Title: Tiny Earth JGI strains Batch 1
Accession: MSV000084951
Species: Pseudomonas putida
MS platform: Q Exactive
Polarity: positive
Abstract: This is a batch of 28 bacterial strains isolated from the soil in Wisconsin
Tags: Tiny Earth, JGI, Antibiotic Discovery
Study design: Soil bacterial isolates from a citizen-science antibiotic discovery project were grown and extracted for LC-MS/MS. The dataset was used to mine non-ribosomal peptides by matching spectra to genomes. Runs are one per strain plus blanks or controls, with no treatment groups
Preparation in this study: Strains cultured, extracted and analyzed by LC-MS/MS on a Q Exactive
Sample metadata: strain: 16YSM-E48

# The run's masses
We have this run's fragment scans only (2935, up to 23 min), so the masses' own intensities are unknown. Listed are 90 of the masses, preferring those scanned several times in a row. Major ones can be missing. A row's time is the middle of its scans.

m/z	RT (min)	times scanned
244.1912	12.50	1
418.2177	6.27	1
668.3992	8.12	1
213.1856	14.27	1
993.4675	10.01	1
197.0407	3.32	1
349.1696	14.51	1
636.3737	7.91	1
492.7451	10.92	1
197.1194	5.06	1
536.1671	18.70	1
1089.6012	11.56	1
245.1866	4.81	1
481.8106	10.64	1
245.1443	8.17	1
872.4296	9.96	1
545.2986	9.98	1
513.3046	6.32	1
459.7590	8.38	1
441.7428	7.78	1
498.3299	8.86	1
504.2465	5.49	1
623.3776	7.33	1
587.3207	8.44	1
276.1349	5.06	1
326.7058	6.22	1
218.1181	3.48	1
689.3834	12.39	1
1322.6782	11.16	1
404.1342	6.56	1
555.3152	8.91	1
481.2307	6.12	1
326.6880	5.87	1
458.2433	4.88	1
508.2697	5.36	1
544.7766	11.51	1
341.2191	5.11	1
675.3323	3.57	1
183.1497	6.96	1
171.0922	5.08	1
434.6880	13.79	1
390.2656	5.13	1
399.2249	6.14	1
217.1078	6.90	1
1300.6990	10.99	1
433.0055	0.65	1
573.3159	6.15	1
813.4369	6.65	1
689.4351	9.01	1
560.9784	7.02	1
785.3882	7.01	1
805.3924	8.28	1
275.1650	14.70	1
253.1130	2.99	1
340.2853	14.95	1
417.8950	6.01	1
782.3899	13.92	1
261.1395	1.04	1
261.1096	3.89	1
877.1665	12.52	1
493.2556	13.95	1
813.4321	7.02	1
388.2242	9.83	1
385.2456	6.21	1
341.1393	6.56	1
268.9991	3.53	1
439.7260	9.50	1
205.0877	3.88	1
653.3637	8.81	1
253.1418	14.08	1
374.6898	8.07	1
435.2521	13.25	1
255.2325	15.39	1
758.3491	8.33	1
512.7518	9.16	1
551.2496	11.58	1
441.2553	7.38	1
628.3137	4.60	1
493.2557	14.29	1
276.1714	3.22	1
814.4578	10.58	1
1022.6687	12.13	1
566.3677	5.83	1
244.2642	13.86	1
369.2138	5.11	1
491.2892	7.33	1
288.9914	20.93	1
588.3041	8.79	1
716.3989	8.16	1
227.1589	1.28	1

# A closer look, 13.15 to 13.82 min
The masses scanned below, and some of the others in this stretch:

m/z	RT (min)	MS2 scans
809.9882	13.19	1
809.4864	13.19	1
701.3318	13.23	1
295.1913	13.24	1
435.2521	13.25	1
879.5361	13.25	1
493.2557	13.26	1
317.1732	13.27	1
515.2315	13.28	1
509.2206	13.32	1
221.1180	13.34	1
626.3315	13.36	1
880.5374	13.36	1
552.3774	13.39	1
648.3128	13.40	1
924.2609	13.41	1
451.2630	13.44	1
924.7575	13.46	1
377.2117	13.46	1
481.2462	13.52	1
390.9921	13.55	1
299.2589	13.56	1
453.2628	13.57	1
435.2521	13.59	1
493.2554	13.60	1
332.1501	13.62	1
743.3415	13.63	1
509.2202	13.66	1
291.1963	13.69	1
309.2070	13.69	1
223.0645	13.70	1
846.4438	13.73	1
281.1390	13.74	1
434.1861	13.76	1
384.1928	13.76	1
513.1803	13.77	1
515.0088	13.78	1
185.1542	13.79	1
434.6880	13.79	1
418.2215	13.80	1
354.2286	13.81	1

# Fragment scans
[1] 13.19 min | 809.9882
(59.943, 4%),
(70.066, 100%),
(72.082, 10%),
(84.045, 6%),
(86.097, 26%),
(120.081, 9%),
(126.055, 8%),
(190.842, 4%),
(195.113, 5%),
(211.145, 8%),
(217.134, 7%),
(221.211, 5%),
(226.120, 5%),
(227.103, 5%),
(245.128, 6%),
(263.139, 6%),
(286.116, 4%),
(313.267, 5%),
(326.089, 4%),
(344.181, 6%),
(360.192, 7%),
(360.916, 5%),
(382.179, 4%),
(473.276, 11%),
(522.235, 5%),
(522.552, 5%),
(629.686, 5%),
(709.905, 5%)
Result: Small ions: 126.055 C6H8NO2+, 120.081 C8H10N+, 86.097 C5H12N+, 84.045 C4H6NO+. Often a marker: 86.097 (leucine or isoleucine immonium); isomers are possible. Formula: undetermined. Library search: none.

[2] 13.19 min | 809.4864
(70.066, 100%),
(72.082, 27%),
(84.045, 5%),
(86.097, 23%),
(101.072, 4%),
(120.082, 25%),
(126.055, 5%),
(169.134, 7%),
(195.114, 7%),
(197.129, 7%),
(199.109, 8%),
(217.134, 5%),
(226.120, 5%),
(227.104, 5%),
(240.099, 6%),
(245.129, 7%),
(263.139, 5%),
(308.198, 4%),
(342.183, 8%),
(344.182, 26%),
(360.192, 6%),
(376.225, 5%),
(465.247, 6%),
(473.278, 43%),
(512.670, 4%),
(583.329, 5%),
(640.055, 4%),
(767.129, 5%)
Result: Small ions: 169.134 C9H17N2O+, 120.082 C8H10N+, 86.097 C5H12N+, 84.045 C4H6NO+. Often a marker: 120.082 (phenylalanine immonium), 86.097 (leucine or isoleucine immonium); isomers are possible. Formula: undetermined. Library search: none.

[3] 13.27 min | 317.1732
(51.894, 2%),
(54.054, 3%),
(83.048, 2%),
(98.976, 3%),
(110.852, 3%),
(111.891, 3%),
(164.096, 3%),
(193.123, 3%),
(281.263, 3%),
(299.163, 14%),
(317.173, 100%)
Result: Tentative composition C17H26NaO4+.

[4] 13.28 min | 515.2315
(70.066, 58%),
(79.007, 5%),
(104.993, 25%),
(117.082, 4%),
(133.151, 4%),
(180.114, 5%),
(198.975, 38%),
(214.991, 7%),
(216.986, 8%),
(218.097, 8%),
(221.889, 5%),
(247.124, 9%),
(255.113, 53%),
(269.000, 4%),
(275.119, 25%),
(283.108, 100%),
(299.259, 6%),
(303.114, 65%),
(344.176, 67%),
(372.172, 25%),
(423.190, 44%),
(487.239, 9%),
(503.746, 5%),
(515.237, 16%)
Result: C29H31N4O5+; most likely C29H30N4O5 as [M+H]+. No structure assigned. Confidence 0.83.
Peaks: 515.237 C29H31N4O5+ precursor; 372.172 C23H22N3O2+; 344.176 C22H22N3O+; 303.114 C19H15N2O2+; 283.108 C16H15N2O3+; 275.119 C18H15N2O+; 255.113 C15H15N2O2+; 247.124 C17H15N2+; 218.097 C16H12N+; 180.114 C9H14N3O+; 70.066 C4H8N+

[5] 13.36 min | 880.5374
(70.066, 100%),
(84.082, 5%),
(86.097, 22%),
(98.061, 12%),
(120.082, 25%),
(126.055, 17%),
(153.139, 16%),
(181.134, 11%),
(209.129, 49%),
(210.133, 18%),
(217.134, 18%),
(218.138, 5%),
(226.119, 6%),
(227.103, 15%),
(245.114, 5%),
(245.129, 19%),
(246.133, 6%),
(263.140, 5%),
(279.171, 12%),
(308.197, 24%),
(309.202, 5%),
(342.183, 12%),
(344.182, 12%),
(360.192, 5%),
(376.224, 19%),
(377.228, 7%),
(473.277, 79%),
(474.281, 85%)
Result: Small ions: 153.139 C9H17N2+, 126.055 C6H8NO2+, 120.082 C8H10N+, 98.061 C5H8NO+, 86.097 C5H12N+, 84.082 C5H10N+. Often a marker: 120.082 (phenylalanine immonium), 86.097 (leucine or isoleucine immonium); isomers are possible. Formula: undetermined. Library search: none.

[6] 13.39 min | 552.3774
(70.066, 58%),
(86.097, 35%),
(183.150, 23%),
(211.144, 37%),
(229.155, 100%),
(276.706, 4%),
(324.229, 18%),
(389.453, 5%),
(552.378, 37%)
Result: C28H50N5O6+; most likely C28H49N5O6 as [M+H]+. No structure assigned. Confidence 0.96.
Structure candidates for C28H49N5O6 [M+H]+, most likely first: CC(C)CC(N)C(=O)N1CCCC1C(=O)NC(CC(C)C)C(=O)N1CCCC1C(=O)NC(CC(C)C)C(=O)O: 0.20; CCC(C)C(N)C(=O)N1CCCC1C(=O)NC(C(=O)N1CCCC1C(=O)NC(C(=O)O)C(C)CC)C(C)CC (in silico): 0.10; something else: 0.70
Peaks: 552.378 C28H50N5O6+ precursor; 324.229 C17H30N3O3+; 229.155 C11H21N2O3+; 211.144 C11H19N2O2+; 183.150 C10H19N2O+; 86.097 C5H12N+; 70.066 C4H8N+

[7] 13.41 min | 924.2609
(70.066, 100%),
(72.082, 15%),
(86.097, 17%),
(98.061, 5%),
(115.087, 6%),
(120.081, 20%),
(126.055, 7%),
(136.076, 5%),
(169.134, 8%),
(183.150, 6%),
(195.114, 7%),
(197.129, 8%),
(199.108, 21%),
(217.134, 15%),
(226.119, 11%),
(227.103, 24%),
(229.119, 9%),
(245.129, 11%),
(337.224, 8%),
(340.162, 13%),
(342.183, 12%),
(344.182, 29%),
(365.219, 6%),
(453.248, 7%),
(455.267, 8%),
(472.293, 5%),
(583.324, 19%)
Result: Small ions: 169.134 C9H17N2O+, 136.076 C8H10NO+, 126.055 C6H8NO2+, 120.081 C8H10N+, 115.087 C5H11N2O+, 98.061 C5H8NO+, 86.097 C5H12N+. Often a marker: 120.081 (phenylalanine immonium), 86.097 (leucine or isoleucine immonium); isomers are possible. Formula: undetermined. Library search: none.

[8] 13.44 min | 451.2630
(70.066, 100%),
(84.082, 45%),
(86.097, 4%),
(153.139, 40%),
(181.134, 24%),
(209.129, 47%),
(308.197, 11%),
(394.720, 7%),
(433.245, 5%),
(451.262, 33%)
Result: Small ions: 153.139 C9H17N2+, 84.082 C5H10N+. Often a marker: 84.082 (lysine or pipecolate immonium); isomers are possible. Formula: undetermined. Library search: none.

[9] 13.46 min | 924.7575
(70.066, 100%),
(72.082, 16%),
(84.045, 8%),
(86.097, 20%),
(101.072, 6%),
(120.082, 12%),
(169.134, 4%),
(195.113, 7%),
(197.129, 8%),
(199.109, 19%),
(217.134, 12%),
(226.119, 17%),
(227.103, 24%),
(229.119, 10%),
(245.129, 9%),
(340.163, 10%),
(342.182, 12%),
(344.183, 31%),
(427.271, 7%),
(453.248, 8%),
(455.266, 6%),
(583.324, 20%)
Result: Small ions: 120.082 C8H10N+, 86.097 C5H12N+, 84.045 C4H6NO+. Often a marker: 86.097 (leucine or isoleucine immonium); isomers are possible. Formula: undetermined. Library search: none.

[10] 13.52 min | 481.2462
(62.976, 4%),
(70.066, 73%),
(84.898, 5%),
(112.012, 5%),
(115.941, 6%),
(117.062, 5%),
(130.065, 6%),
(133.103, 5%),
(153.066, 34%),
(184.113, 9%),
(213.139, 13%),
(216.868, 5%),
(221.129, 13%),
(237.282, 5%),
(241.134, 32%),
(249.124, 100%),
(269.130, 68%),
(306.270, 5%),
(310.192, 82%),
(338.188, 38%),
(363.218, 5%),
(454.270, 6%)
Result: C26H33N4O5+; most likely C26H32N4O5 as [M+H]+. No structure assigned. Confidence 0.86.
Peaks: 338.188 C20H24N3O2+; 310.192 C19H24N3O+; 269.130 C16H17N2O2+; 249.124 C13H17N2O3+; 241.134 C15H17N2O+; 221.129 C12H17N2O2+; 213.139 C14H17N2+; 184.113 C13H14N+; 153.066 C7H9N2O2+; 130.065 C9H8N+; 70.066 C4H8N+

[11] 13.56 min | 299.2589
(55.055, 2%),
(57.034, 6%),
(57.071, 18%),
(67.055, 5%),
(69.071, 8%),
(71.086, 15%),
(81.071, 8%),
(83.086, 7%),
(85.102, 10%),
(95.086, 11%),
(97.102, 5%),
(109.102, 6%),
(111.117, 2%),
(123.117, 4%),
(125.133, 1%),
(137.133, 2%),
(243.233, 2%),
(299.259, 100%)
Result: Likely the lipid MG 15:0 (C18H36O4, [M+H-H2O]+). Confidence 0.81.
Peaks: 299.259 C18H35O3+ precursor; 243.233 C15H31O2+ loss of C3H4O; 137.133 C10H17+; 125.133 C9H17+; 123.117 C9H15+; 111.117 C8H15+; 109.102 C8H13+; 97.102 C7H13+; 95.086 C7H11+; 85.102 C6H13+; 83.086 C6H11+; 81.071 C6H9+; 71.086 C5H11+; 69.071 C5H9+; 67.055 C5H7+; 57.071 C4H9+; 57.034 C3H5O+; 55.055 C4H7+

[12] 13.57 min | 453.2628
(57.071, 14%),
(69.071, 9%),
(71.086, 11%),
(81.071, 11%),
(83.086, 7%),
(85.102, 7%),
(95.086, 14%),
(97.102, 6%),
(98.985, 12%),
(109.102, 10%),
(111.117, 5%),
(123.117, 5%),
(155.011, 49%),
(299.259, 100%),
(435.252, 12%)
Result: Tentative composition C21H42O8P+. Confidence 0.70. Class: Glycerophospholipids.
Peaks: 435.252 C21H40O7P+ loss of H2O; 299.259 C18H35O3+; 155.011 C3H8O5P+; 123.117 C9H15+; 111.117 C8H15+; 109.102 C8H13+; 98.985 H4O4P+; 97.102 C7H13+; 95.086 C7H11+; 85.102 C6H13+; 83.086 C6H11+; 81.071 C6H9+; 71.086 C5H11+; 69.071 C5H9+; 57.071 C4H9+

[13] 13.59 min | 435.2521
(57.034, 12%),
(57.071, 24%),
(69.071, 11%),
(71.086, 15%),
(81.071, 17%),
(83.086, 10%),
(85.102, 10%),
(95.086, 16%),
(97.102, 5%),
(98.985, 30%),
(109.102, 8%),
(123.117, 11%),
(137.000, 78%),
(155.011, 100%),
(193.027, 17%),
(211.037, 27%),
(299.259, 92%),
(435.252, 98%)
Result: A weak lead: LPG 15:0, C21H43O9P, [M+H-2H2O]+. Confidence 0.64.
Peaks: 435.252 C21H40O7P+ precursor; 299.259 C18H35O3+; 211.037 C6H12O6P+; 193.027 C6H10O5P+; 155.011 C3H8O5P+; 137.000 C3H6O4P+; 123.117 C9H15+; 109.102 C8H13+; 98.985 H4O4P+; 97.102 C7H13+; 95.086 C7H11+; 85.102 C6H13+; 83.086 C6H11+; 81.071 C6H9+; 71.086 C5H11+; 69.071 C5H9+; 57.071 C4H9+; 57.034 C3H5O+

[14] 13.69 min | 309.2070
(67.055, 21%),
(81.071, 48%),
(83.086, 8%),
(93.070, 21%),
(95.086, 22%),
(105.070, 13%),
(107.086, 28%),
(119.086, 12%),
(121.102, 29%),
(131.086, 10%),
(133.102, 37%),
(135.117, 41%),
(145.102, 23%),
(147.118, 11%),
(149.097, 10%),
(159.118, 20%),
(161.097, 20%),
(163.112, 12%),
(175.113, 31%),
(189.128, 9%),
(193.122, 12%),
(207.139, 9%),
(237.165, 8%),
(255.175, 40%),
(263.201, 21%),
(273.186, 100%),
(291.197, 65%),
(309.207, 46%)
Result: Composition C18H29O4+; not identified further. Confidence 1.00.
Peaks: 309.207 C18H29O4+ precursor; 291.197 C18H27O3+ loss of H2O; 273.186 C18H25O2+ loss of 2 H2O; 263.201 C17H27O2+ loss of CH2O2; 255.175 C18H23O+ loss of 3 H2O; 237.165 C18H21+; 207.139 C13H19O2+; 193.122 C12H17O2+; 189.128 C13H17O+; 175.113 C12H15O+; 163.112 C11H15O+; 161.097 C11H13O+; 159.118 C12H15+; 149.097 C10H13O+; 147.118 C11H15+; 145.102 C11H13+; 135.117 C10H15+; 133.102 C10H13+; 131.086 C10H11+; 121.102 C9H13+; 119.086 C9H11+; 107.086 C8H11+; 105.070 C8H9+; 95.086 C7H11+; 93.070 C7H9+; 83.086 C6H11+; 81.071 C6H9+; 67.055 C5H7+

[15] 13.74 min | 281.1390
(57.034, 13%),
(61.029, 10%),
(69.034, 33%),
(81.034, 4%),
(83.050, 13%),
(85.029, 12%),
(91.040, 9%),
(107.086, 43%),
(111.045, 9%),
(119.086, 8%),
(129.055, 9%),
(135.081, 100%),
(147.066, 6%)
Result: Composition C15H21O5+; not identified further. Confidence 1.00.
Structure candidates for C15H22O6 [M+H-H2O]+, most likely first: Cc1ccc(C2OC(CO)C(O)C(C(O)CO)O2)cc1C: 0.27; Cc1ccc(C2OCC(O)C(C(O)C(O)CO)O2)cc1C: 0.09; Cc1ccc(C2OCC(O)C(C(O)C(O)CO)O2)c(C)c1: 0.07; something else: 0.57
Peaks: 147.066 C6H11O4+; 135.081 C9H11O+; 129.055 C6H9O3+; 119.086 C9H11+; 111.045 C6H7O2+; 107.086 C8H11+; 91.040 C3H7O3+; 85.029 C4H5O2+; 83.050 C5H7O+; 81.034 C5H5O+; 69.034 C4H5O+; 61.029 C2H5O2+; 57.034 C3H5O+

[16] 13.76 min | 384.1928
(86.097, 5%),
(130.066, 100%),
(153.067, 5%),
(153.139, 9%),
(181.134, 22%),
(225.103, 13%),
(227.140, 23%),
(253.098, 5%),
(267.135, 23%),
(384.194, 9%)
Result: C21H26N3O4+; most likely C21H25N3O4 as [M+H]+. No structure assigned. Confidence 0.96.
Peaks: 384.194 C21H26N3O4+ precursor; 267.135 C13H19N2O4+; 253.098 C15H13N2O2+; 227.140 C11H19N2O3+; 225.103 C14H13N2O+; 181.134 C10H17N2O+; 153.139 C9H17N2+; 153.067 C7H9N2O2+; 130.066 C9H8N+; 86.097 C5H12N+

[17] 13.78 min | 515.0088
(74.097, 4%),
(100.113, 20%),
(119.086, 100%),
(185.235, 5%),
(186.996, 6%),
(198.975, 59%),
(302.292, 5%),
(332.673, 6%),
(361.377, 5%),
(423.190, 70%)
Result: Small ions: 119.086 C9H11+, 100.113 C6H14N+. Formula: undetermined. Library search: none.

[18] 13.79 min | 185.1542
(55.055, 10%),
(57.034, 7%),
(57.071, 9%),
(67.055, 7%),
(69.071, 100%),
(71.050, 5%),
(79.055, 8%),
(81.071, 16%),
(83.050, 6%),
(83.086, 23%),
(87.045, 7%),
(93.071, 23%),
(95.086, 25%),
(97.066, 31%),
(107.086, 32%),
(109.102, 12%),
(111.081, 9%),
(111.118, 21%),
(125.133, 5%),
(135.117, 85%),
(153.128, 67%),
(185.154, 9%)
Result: Composition C11H21O2+; not identified further. Confidence 1.00.
Peaks: 185.154 C11H21O2+ precursor; 153.128 C10H17O+ loss of CH4O; 135.117 C10H15+; 125.133 C9H17+ loss of C2H4O2; 111.118 C8H15+ loss of C3H6O2; 111.081 C7H11O+ loss of C4H10O; 109.102 C8H13+ loss of C3H8O2; 107.086 C8H11+; 97.066 C6H9O+ loss of C5H12O; 95.086 C7H11+ loss of C4H10O2; 93.071 C7H9+; 87.045 C4H7O2+ loss of C7H14; 83.086 C6H11+; 83.050 C5H7O+; 81.071 C6H9+; 79.055 C6H7+; 71.050 C4H7O+; 69.071 C5H9+; 67.055 C5H7+; 57.071 C4H9+; 57.034 C3H5O+; 55.055 C4H7+

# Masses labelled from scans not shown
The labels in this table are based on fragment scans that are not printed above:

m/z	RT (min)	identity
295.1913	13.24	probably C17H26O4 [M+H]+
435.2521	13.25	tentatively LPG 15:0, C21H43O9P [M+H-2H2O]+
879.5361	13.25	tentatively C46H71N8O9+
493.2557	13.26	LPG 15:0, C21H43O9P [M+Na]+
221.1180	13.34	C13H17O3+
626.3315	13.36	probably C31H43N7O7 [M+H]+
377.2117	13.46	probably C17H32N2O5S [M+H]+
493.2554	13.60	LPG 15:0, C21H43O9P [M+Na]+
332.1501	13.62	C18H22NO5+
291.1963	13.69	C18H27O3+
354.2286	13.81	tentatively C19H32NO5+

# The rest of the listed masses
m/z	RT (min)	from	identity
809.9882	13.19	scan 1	unknown
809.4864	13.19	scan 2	unknown
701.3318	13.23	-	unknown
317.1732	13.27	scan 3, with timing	probably [M+Na]+ of the molecule that gives 295.1913 (C17H26O4)
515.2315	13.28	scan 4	probably C29H30N4O5 [M+H]+
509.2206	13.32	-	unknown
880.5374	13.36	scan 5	unknown
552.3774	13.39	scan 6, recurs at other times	probably C28H49N5O6 [M+H]+ (perhaps background, or a peak's tail)
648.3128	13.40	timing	probably [M+Na]+ of the molecule that gives 626.3315 (C31H43N7O7)
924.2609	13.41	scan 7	unknown
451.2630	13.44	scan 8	unknown
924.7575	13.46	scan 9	unknown
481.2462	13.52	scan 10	probably C26H32N4O5 [M+H]+
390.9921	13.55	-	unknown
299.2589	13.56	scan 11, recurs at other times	likely MG 15:0, C18H36O4 [M+H-H2O]+ (perhaps background, or a peak's tail)
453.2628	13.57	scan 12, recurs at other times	tentatively C21H42O8P+ (perhaps background, or a peak's tail)
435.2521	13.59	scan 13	tentatively LPG 15:0, C21H43O9P [M+H-2H2O]+
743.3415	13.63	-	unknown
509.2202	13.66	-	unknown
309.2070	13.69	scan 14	C18H29O4+
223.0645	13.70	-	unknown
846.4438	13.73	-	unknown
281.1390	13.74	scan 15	C15H21O5+
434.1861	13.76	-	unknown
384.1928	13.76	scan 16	probably C21H25N3O4 [M+H]+
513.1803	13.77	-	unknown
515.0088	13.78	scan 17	unknown
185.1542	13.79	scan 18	C11H21O2+
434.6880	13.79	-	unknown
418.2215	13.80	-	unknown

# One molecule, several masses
- At 13.24 min, 2 masses probably come from one molecule, C17H26O4: 295.1913 [M+H]+ and 317.1732 [M+Na]+.
- At 13.36 min, 2 masses probably come from one molecule, C31H43N7O7: 626.3315 [M+H]+ and 648.3128 [M+Na]+.